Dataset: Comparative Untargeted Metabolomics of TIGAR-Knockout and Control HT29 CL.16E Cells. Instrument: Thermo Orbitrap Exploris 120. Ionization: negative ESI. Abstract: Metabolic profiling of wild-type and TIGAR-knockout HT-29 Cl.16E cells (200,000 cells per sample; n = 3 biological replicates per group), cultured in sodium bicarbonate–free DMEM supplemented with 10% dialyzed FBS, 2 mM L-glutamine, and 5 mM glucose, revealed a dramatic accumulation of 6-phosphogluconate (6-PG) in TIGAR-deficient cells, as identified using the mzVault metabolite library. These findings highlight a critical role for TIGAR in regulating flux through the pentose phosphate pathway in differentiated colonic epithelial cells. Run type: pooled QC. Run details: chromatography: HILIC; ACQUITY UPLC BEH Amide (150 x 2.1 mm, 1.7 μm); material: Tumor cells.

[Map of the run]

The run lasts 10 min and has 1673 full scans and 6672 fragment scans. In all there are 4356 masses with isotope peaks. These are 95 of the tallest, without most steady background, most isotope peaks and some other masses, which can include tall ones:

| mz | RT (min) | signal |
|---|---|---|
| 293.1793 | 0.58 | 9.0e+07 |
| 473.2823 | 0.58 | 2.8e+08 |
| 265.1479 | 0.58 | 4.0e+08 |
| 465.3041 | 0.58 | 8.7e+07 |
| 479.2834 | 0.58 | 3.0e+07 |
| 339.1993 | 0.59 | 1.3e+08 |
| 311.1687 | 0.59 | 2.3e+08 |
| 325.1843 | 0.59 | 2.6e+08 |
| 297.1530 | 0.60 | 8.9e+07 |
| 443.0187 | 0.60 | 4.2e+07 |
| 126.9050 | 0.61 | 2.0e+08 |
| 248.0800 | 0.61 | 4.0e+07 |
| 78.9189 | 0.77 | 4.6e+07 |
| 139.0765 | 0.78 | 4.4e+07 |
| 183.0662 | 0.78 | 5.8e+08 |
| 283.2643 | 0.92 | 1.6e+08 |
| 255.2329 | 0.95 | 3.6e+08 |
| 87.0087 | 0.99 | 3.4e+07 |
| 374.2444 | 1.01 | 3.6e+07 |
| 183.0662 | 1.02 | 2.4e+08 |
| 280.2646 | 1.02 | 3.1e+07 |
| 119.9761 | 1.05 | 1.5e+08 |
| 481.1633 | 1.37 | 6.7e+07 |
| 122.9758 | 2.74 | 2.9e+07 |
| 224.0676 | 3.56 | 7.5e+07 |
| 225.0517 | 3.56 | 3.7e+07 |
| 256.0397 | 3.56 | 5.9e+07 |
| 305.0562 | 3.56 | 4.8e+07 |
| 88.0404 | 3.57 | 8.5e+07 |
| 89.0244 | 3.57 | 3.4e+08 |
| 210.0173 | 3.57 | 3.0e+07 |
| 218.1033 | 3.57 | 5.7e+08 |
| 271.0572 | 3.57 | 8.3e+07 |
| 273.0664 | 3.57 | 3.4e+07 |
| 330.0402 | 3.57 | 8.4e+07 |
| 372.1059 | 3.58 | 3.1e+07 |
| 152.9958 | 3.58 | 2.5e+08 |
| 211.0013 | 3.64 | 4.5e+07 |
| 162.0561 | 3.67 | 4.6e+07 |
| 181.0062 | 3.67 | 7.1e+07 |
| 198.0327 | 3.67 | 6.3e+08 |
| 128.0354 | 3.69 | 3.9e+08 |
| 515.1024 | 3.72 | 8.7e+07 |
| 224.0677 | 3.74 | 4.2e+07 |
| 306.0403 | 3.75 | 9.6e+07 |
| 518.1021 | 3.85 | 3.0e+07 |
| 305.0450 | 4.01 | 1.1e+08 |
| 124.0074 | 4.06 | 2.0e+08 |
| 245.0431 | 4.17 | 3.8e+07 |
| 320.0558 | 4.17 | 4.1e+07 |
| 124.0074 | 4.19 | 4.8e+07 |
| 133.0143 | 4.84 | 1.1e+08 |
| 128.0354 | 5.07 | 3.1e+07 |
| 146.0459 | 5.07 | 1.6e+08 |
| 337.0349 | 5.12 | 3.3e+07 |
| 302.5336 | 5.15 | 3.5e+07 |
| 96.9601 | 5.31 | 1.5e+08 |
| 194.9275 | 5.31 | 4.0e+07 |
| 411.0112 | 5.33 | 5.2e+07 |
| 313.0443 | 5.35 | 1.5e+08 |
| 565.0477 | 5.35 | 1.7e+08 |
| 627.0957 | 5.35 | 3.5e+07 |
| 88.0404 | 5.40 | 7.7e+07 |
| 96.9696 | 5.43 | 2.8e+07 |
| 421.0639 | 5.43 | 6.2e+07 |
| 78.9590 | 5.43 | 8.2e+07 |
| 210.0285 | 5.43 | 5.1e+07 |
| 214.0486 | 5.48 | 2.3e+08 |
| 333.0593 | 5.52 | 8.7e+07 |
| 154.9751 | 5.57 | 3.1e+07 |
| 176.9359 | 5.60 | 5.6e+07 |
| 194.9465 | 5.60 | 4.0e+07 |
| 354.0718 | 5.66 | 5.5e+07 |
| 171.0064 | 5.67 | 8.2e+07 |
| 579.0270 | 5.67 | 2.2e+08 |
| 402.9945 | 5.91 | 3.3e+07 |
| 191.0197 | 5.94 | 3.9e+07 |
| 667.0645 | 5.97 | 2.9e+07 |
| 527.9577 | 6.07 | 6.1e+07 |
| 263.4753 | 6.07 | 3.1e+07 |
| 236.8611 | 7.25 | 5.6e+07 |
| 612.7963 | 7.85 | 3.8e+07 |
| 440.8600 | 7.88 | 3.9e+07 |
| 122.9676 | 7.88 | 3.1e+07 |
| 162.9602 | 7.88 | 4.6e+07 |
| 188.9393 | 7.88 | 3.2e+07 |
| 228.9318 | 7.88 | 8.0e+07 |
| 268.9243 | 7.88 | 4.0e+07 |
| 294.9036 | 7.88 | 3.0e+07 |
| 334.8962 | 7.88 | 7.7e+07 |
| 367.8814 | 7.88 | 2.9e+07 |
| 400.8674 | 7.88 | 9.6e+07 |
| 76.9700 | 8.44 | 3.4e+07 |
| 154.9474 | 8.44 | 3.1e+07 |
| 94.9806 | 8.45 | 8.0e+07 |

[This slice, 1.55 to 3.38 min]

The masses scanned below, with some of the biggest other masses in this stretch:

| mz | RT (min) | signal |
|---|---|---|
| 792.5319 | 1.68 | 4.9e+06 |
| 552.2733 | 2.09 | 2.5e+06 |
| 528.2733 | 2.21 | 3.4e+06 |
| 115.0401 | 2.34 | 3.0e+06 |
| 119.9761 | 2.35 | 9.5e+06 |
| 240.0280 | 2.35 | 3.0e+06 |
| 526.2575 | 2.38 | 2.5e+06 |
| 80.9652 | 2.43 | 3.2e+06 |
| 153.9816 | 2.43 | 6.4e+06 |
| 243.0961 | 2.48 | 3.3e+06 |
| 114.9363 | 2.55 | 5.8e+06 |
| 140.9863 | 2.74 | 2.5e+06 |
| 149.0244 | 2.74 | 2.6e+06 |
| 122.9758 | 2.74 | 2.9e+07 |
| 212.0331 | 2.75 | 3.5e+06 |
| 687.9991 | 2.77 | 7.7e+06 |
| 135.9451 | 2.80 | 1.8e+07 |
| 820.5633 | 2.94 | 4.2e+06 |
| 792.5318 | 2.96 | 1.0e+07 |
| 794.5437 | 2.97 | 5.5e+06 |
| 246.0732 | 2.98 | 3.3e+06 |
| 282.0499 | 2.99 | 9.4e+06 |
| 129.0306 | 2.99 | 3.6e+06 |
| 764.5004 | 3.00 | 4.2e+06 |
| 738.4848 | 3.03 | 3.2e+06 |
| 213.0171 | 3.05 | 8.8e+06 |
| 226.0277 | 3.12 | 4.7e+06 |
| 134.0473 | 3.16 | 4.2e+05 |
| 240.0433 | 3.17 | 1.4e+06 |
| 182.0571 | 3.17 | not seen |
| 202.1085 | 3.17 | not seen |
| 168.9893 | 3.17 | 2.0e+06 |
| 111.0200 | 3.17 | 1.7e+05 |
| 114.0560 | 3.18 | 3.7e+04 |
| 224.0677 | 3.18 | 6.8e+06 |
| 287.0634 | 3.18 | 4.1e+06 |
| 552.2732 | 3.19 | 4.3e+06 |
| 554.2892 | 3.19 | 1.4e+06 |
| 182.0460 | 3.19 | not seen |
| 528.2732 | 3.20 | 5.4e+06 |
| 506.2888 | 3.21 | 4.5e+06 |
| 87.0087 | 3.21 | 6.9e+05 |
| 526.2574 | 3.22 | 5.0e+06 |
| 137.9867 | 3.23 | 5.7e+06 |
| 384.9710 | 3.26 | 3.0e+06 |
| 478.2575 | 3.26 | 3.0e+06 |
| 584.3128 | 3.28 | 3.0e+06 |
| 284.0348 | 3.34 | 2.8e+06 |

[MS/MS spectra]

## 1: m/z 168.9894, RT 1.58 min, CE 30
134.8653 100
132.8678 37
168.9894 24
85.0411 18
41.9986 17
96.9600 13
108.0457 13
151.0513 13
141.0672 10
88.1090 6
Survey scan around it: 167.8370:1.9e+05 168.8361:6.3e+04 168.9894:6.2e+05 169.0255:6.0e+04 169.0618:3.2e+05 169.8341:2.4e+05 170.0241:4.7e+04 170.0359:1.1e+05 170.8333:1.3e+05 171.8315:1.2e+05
No confident match or formula.

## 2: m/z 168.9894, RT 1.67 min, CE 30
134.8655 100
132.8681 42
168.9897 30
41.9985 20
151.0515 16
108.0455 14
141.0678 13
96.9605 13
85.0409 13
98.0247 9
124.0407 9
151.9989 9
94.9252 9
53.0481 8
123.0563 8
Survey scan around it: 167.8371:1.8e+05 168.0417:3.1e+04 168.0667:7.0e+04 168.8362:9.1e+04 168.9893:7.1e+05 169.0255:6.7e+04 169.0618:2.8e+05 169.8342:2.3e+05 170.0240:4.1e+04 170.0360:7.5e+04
Unknown.

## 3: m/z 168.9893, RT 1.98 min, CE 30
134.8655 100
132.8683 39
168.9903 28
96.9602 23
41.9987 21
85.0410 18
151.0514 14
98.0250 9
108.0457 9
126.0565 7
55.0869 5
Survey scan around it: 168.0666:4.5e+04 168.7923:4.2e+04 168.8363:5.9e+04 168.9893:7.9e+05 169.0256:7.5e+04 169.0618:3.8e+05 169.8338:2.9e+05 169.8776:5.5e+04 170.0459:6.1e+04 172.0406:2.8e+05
Not annotated.

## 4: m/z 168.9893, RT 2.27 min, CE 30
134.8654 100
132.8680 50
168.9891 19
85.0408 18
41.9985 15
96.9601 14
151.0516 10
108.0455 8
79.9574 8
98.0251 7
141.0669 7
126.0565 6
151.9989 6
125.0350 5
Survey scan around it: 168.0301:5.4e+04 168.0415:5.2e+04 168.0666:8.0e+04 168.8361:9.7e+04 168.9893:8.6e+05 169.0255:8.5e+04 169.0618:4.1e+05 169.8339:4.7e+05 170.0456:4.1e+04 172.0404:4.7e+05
No annotation.

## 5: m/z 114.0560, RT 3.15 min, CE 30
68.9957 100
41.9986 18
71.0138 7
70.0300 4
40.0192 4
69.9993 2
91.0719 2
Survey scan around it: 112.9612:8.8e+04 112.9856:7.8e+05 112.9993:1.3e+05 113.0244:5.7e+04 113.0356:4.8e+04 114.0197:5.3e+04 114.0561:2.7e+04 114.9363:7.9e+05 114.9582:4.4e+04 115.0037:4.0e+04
The ion is C5H8NO2-. Much of the strong signal is not assigned to this ion. The spectrum may be mixed.

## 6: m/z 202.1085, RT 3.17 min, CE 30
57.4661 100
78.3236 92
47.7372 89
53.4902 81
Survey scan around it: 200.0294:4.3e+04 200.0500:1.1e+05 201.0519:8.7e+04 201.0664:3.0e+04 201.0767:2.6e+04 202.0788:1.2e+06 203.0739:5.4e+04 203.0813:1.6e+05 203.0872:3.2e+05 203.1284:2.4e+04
The ion is C9H16NO4-. This scan alone may not settle the call.

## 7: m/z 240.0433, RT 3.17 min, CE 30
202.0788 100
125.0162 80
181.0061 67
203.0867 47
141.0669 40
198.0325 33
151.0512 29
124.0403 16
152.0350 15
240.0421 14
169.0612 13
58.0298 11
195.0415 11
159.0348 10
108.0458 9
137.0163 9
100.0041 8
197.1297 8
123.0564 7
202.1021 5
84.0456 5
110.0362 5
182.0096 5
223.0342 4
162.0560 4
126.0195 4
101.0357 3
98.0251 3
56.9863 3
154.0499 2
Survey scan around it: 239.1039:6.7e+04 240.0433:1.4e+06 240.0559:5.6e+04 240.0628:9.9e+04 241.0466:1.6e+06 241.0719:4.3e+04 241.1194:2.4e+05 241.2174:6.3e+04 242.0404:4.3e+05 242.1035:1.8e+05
Precursor loses C2H2O to 198.0325. Low-mass fragments fit 152.0350 C7H6NO3-, 141.0669 C6H9N2O2-, 124.0403 C6H6NO2-, 123.0564 C6H7N2O-, 110.0362 C4H4N3O-, 108.0458 C6H6NO-, 100.0041 C3H2NO3-, 84.0456 C4H6NO-, 58.0298 C2H4NO-.

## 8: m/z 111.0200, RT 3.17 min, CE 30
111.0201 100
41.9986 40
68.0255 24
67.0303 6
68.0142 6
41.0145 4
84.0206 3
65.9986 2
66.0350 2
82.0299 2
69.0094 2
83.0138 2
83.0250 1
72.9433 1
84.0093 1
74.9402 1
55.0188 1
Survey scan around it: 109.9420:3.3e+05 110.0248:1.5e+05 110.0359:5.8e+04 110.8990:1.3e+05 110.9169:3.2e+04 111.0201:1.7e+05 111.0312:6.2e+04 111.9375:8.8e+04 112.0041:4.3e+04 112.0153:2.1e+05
Likely formula C4H4N2O2 ([M-H]-, ion C4H3N2O2-).
Possible structures for C4H4N2O2 [M-H]- (probability):
Uracil, O=c1cc[nH]c(=O)[nH]1: 0.19
4-hydroxy-1H-pyrimidin-6-one, O=c1cc(O)nc[nH]1: 0.11
none of these: 0.70
Peak formulas, by exact mass:
111.0201 C4H3N2O2- precursor
69.0094 C2HN2O- (loss of C2H2O)
68.0142 C3H2NO- (loss of HNCO)
67.0303 C3H3N2- (loss of CO2)
65.9986 C3NO- (loss of CH3NO)
41.9986 CNO- (loss of C3H3NO)

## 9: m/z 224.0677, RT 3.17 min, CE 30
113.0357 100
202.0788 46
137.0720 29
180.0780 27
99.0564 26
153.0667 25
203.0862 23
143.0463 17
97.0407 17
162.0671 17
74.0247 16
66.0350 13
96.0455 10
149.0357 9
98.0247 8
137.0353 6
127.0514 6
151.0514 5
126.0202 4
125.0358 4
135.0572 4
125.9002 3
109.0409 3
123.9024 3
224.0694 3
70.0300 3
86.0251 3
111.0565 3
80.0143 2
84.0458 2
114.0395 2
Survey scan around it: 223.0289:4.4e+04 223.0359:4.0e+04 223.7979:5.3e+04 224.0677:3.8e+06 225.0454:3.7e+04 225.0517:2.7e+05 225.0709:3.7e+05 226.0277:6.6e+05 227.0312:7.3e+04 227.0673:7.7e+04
Likely formula C9H11N3O4 ([M-H]-, ion C9H10N3O4-). Class: Carboxylic acids and derivatives.
Peak formulas, by exact mass:
224.0694 C9H10N3O4- precursor
180.0780 C8H10N3O2- (loss of CO2)
162.0671 C8H8N3O- (loss of CH2O3)
153.0667 C7H9N2O2- (loss of C2HNO2)
151.0514 C7H7N2O2- (loss of C2H3NO2)
149.0357 C7H5N2O2- (loss of C2H5NO2)
143.0463 C5H7N2O3- (loss of C4H3NO)
137.0720 C7H9N2O- (loss of C2HNO3)
137.0353 C6H5N2O2- (loss of C3H5NO2)
127.0514 C5H7N2O2- (loss of C4H3NO2)
126.0202 C5H4NO3- (loss of C4H6N2O)
113.0357 C4H5N2O2- (loss of C5H5NO2)
99.0564 C4H7N2O- (loss of C5H3NO3)
98.0247 C4H4NO2- (loss of C5H6N2O2)
97.0407 C4H5N2O- (loss of C5H5NO3)
96.0455 C5H6NO- (loss of C4H4N2O3)
74.0247 C2H4NO2- (loss of C7H6N2O2)
66.0350 C4H4N- (loss of C5H6N2O4)

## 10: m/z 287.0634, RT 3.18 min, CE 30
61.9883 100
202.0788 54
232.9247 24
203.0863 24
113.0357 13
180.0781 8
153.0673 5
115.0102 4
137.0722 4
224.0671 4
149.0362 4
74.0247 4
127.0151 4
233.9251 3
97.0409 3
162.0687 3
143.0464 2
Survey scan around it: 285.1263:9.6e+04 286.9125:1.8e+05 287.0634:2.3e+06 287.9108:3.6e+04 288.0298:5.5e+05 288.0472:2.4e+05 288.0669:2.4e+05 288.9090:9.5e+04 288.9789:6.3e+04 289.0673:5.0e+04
Comes out with scan 9, and together they fit one molecule, C9H11N3O4, as [M-H]- there and [M+NO3]- here. The ion is then C9H11N4O7-.
Peak formulas, by exact mass:
180.0781 C8H10N3O2- (loss of CHNO5)
153.0673 C7H9N2O2- (loss of C2H2N2O5)
137.0722 C7H9N2O- (loss of C2H2N2O6)
113.0357 C4H5N2O2- (loss of C5H6N2O5)

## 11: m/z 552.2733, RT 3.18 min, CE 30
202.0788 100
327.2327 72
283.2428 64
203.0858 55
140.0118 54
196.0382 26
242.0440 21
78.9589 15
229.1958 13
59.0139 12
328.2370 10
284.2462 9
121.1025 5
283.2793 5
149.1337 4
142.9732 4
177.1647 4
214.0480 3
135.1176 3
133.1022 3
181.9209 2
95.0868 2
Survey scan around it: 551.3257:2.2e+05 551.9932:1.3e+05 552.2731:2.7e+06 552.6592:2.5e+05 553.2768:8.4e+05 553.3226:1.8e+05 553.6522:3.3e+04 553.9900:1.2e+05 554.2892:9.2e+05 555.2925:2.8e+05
Low-mass fragments fit 121.1025 C9H13-, 59.0139 C2H3O2-.

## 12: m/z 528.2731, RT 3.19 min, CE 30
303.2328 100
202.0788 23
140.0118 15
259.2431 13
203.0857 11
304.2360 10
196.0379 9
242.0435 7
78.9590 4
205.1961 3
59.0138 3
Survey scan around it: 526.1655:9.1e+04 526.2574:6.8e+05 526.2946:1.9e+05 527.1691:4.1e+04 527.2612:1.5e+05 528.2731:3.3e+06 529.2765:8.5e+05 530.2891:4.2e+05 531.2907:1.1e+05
Likely formula C26H44NO8P ([M-H]-, ion C26H43NO8P-). Class: Glycerophospholipids.
Possible structures for C26H44NO8P [M-H]- (probability):
CCCCCC=CCC=CCC=CCC=CCCCC(=O)OC(COC=O)COP(=O)(O)OCCN (in silico): 0.12
CCCCCC=CCC=CCC=CCC=CCCCC(=O)OCC(COP(=O)(O)OCCN)OC=O (in silico): 0.06
none of these: 0.82
Peak formulas, by exact mass:
303.2328 C20H31O2-
259.2431 C19H31-
242.0435 C6H13NO7P-
196.0379 C5H11NO5P-
140.0118 C2H7NO4P-
78.9590 O3P-

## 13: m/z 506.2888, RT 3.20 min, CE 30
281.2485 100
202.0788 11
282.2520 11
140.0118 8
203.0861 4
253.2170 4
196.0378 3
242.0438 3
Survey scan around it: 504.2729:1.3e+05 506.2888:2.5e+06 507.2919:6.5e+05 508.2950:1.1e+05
Likely formula C24H46NO8P ([M-H]-, ion C24H45NO8P-). Class: Glycerophospholipids.
Possible structures for C24H46NO8P [M-H]- (probability):
CCCCCCCCC=CCCCCCCCC(=O)OCC(COP(=O)(O)OCCN)OC=O (in silico): 0.15
CCCCCCCCC=CCCCCCCCC(=O)OC(COC=O)COP(=O)(O)OCCN (in silico): 0.08
none of these: 0.77
Peak formulas, by exact mass:
281.2485 C18H33O2-
253.2170 C16H29O2-
140.0118 C2H7NO4P-

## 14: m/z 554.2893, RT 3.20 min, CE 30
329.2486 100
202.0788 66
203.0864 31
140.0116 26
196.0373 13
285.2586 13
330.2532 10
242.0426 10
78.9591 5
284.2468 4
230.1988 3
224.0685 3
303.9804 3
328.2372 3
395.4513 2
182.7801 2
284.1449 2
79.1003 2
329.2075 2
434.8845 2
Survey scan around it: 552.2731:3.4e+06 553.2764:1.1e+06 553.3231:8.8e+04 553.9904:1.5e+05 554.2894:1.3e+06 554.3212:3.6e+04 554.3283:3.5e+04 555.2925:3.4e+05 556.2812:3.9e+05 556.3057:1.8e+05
Ion formula probably C28H45NO8P-.
Peak formulas, by exact mass:
329.2486 C22H33O2-
285.2586 C21H33-
242.0426 C6H13NO7P-
196.0373 C5H11NO5P-
140.0116 C2H7NO4P-
78.9591 O3P-

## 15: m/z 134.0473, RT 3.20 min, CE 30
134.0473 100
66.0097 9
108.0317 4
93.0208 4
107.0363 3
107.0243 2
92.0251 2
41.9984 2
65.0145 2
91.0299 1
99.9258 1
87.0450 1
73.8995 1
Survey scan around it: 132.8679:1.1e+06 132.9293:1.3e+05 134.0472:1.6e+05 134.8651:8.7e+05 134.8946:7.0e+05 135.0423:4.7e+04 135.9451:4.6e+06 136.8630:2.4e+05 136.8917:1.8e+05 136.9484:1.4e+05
The ion is C5H4N5-.
Peak formulas, by exact mass:
134.0473 C5H4N5- precursor
107.0363 C4H3N4- (loss of HCN)
92.0251 C4H2N3- (loss of CH2N2)
65.0145 C3HN2- (loss of C2H3N3)

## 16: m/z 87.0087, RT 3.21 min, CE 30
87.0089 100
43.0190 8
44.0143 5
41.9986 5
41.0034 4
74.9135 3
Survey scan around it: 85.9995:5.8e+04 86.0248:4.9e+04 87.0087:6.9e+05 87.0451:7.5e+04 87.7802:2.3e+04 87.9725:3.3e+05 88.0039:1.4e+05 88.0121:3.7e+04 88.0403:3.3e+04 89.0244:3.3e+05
The ion is C3H3O3-.

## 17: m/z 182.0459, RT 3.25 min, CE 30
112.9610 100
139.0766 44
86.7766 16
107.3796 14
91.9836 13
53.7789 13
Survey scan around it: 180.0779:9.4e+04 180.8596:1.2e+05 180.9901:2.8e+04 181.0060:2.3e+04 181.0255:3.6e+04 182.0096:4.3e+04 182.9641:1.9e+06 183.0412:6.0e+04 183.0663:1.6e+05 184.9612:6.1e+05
Ion formula probably C8H8NO4-. Much of the strong signal is not assigned to this ion.

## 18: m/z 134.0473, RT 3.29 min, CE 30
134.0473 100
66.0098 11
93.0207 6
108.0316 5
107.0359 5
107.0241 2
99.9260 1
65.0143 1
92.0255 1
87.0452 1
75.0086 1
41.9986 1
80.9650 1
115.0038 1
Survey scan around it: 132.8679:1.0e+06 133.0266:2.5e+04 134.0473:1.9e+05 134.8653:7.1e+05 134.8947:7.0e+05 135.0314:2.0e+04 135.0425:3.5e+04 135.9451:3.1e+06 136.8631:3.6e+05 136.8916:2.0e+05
The ion is C5H4N5-.
Peak formulas, by exact mass:
134.0473 C5H4N5- precursor
107.0359 C4H3N4- (loss of HCN)
92.0255 C4H2N3- (loss of CH2N2)
65.0143 C3HN2- (loss of C2H3N3)

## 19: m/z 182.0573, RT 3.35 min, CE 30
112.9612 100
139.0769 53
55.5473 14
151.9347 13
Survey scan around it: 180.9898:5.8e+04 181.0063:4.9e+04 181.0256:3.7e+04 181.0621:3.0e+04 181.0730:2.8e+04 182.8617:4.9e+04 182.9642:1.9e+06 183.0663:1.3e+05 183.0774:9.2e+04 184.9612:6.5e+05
Ion formula probably C7H8N3O3-. This ion alone may not settle the call. Much of the strong signal is not assigned to this ion.

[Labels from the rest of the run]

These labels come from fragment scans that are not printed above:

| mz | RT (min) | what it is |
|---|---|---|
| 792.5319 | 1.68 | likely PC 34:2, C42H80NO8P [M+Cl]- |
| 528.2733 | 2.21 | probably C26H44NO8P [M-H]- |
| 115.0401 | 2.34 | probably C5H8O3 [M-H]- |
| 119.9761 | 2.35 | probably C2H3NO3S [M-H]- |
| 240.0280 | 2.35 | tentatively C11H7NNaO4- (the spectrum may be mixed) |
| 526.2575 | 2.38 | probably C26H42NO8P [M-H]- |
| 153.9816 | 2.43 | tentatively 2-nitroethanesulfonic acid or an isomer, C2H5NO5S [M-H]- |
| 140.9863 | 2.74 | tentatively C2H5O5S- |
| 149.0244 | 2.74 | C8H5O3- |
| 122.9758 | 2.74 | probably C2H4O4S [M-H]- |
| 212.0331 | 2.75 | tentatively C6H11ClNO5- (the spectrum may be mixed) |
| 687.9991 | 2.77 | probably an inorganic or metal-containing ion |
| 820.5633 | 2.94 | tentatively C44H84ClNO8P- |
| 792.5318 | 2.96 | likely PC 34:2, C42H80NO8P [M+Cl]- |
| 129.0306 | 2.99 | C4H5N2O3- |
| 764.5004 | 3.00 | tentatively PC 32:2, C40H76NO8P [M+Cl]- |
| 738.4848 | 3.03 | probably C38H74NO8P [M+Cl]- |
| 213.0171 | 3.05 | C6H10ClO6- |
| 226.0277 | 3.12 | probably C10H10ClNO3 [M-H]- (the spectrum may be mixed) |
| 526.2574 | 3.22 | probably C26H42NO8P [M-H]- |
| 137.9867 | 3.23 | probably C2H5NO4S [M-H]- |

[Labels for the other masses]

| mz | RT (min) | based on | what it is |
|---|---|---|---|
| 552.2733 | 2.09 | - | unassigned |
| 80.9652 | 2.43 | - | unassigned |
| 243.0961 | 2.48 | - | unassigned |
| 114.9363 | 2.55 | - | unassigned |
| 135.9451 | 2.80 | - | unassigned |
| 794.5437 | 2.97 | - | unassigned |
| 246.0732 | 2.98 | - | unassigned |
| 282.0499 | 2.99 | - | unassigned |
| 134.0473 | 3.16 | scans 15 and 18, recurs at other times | C5H4N5- (perhaps background, or a peak's tail) |
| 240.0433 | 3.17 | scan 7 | unassigned |
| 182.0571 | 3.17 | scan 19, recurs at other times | tentatively C7H8N3O3- (the spectrum may be mixed) (not in the survey scan, so doubtful) (perhaps background, or a peak's tail) |
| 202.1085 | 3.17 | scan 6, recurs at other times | probably C9H16NO4- (not in the survey scan, so doubtful) (perhaps background, or a peak's tail) |
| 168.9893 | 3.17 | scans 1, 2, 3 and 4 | unassigned |
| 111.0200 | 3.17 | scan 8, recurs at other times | probably C4H4N2O2 [M-H]- (perhaps background, or a peak's tail) |
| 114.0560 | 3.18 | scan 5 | probably C5H8NO2- (the spectrum may be mixed) |
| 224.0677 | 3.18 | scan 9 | probably C9H11N3O4 [M-H]- |
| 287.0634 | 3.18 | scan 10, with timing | probably [M+NO3]- of the molecule that gives 224.0677 (C9H11N3O4) |
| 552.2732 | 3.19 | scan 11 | unassigned |
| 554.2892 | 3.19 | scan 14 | tentatively C28H45NO8P- |
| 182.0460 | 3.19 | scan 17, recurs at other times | tentatively C8H8NO4- (the spectrum may be mixed) (not in the survey scan, so doubtful) (perhaps background, or a peak's tail) |
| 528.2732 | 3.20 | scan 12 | probably C26H44NO8P [M-H]- |
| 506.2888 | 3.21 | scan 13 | probably C24H46NO8P [M-H]- |
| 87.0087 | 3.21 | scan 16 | probably C3H3O3- |
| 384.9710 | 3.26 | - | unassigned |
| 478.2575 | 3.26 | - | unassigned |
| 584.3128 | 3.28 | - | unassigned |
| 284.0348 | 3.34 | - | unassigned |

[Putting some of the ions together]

- At 3.18 min, 2 masses probably come from one molecule, C9H11N3O4: 224.0677 [M-H]- and 287.0634 [M+NO3]-.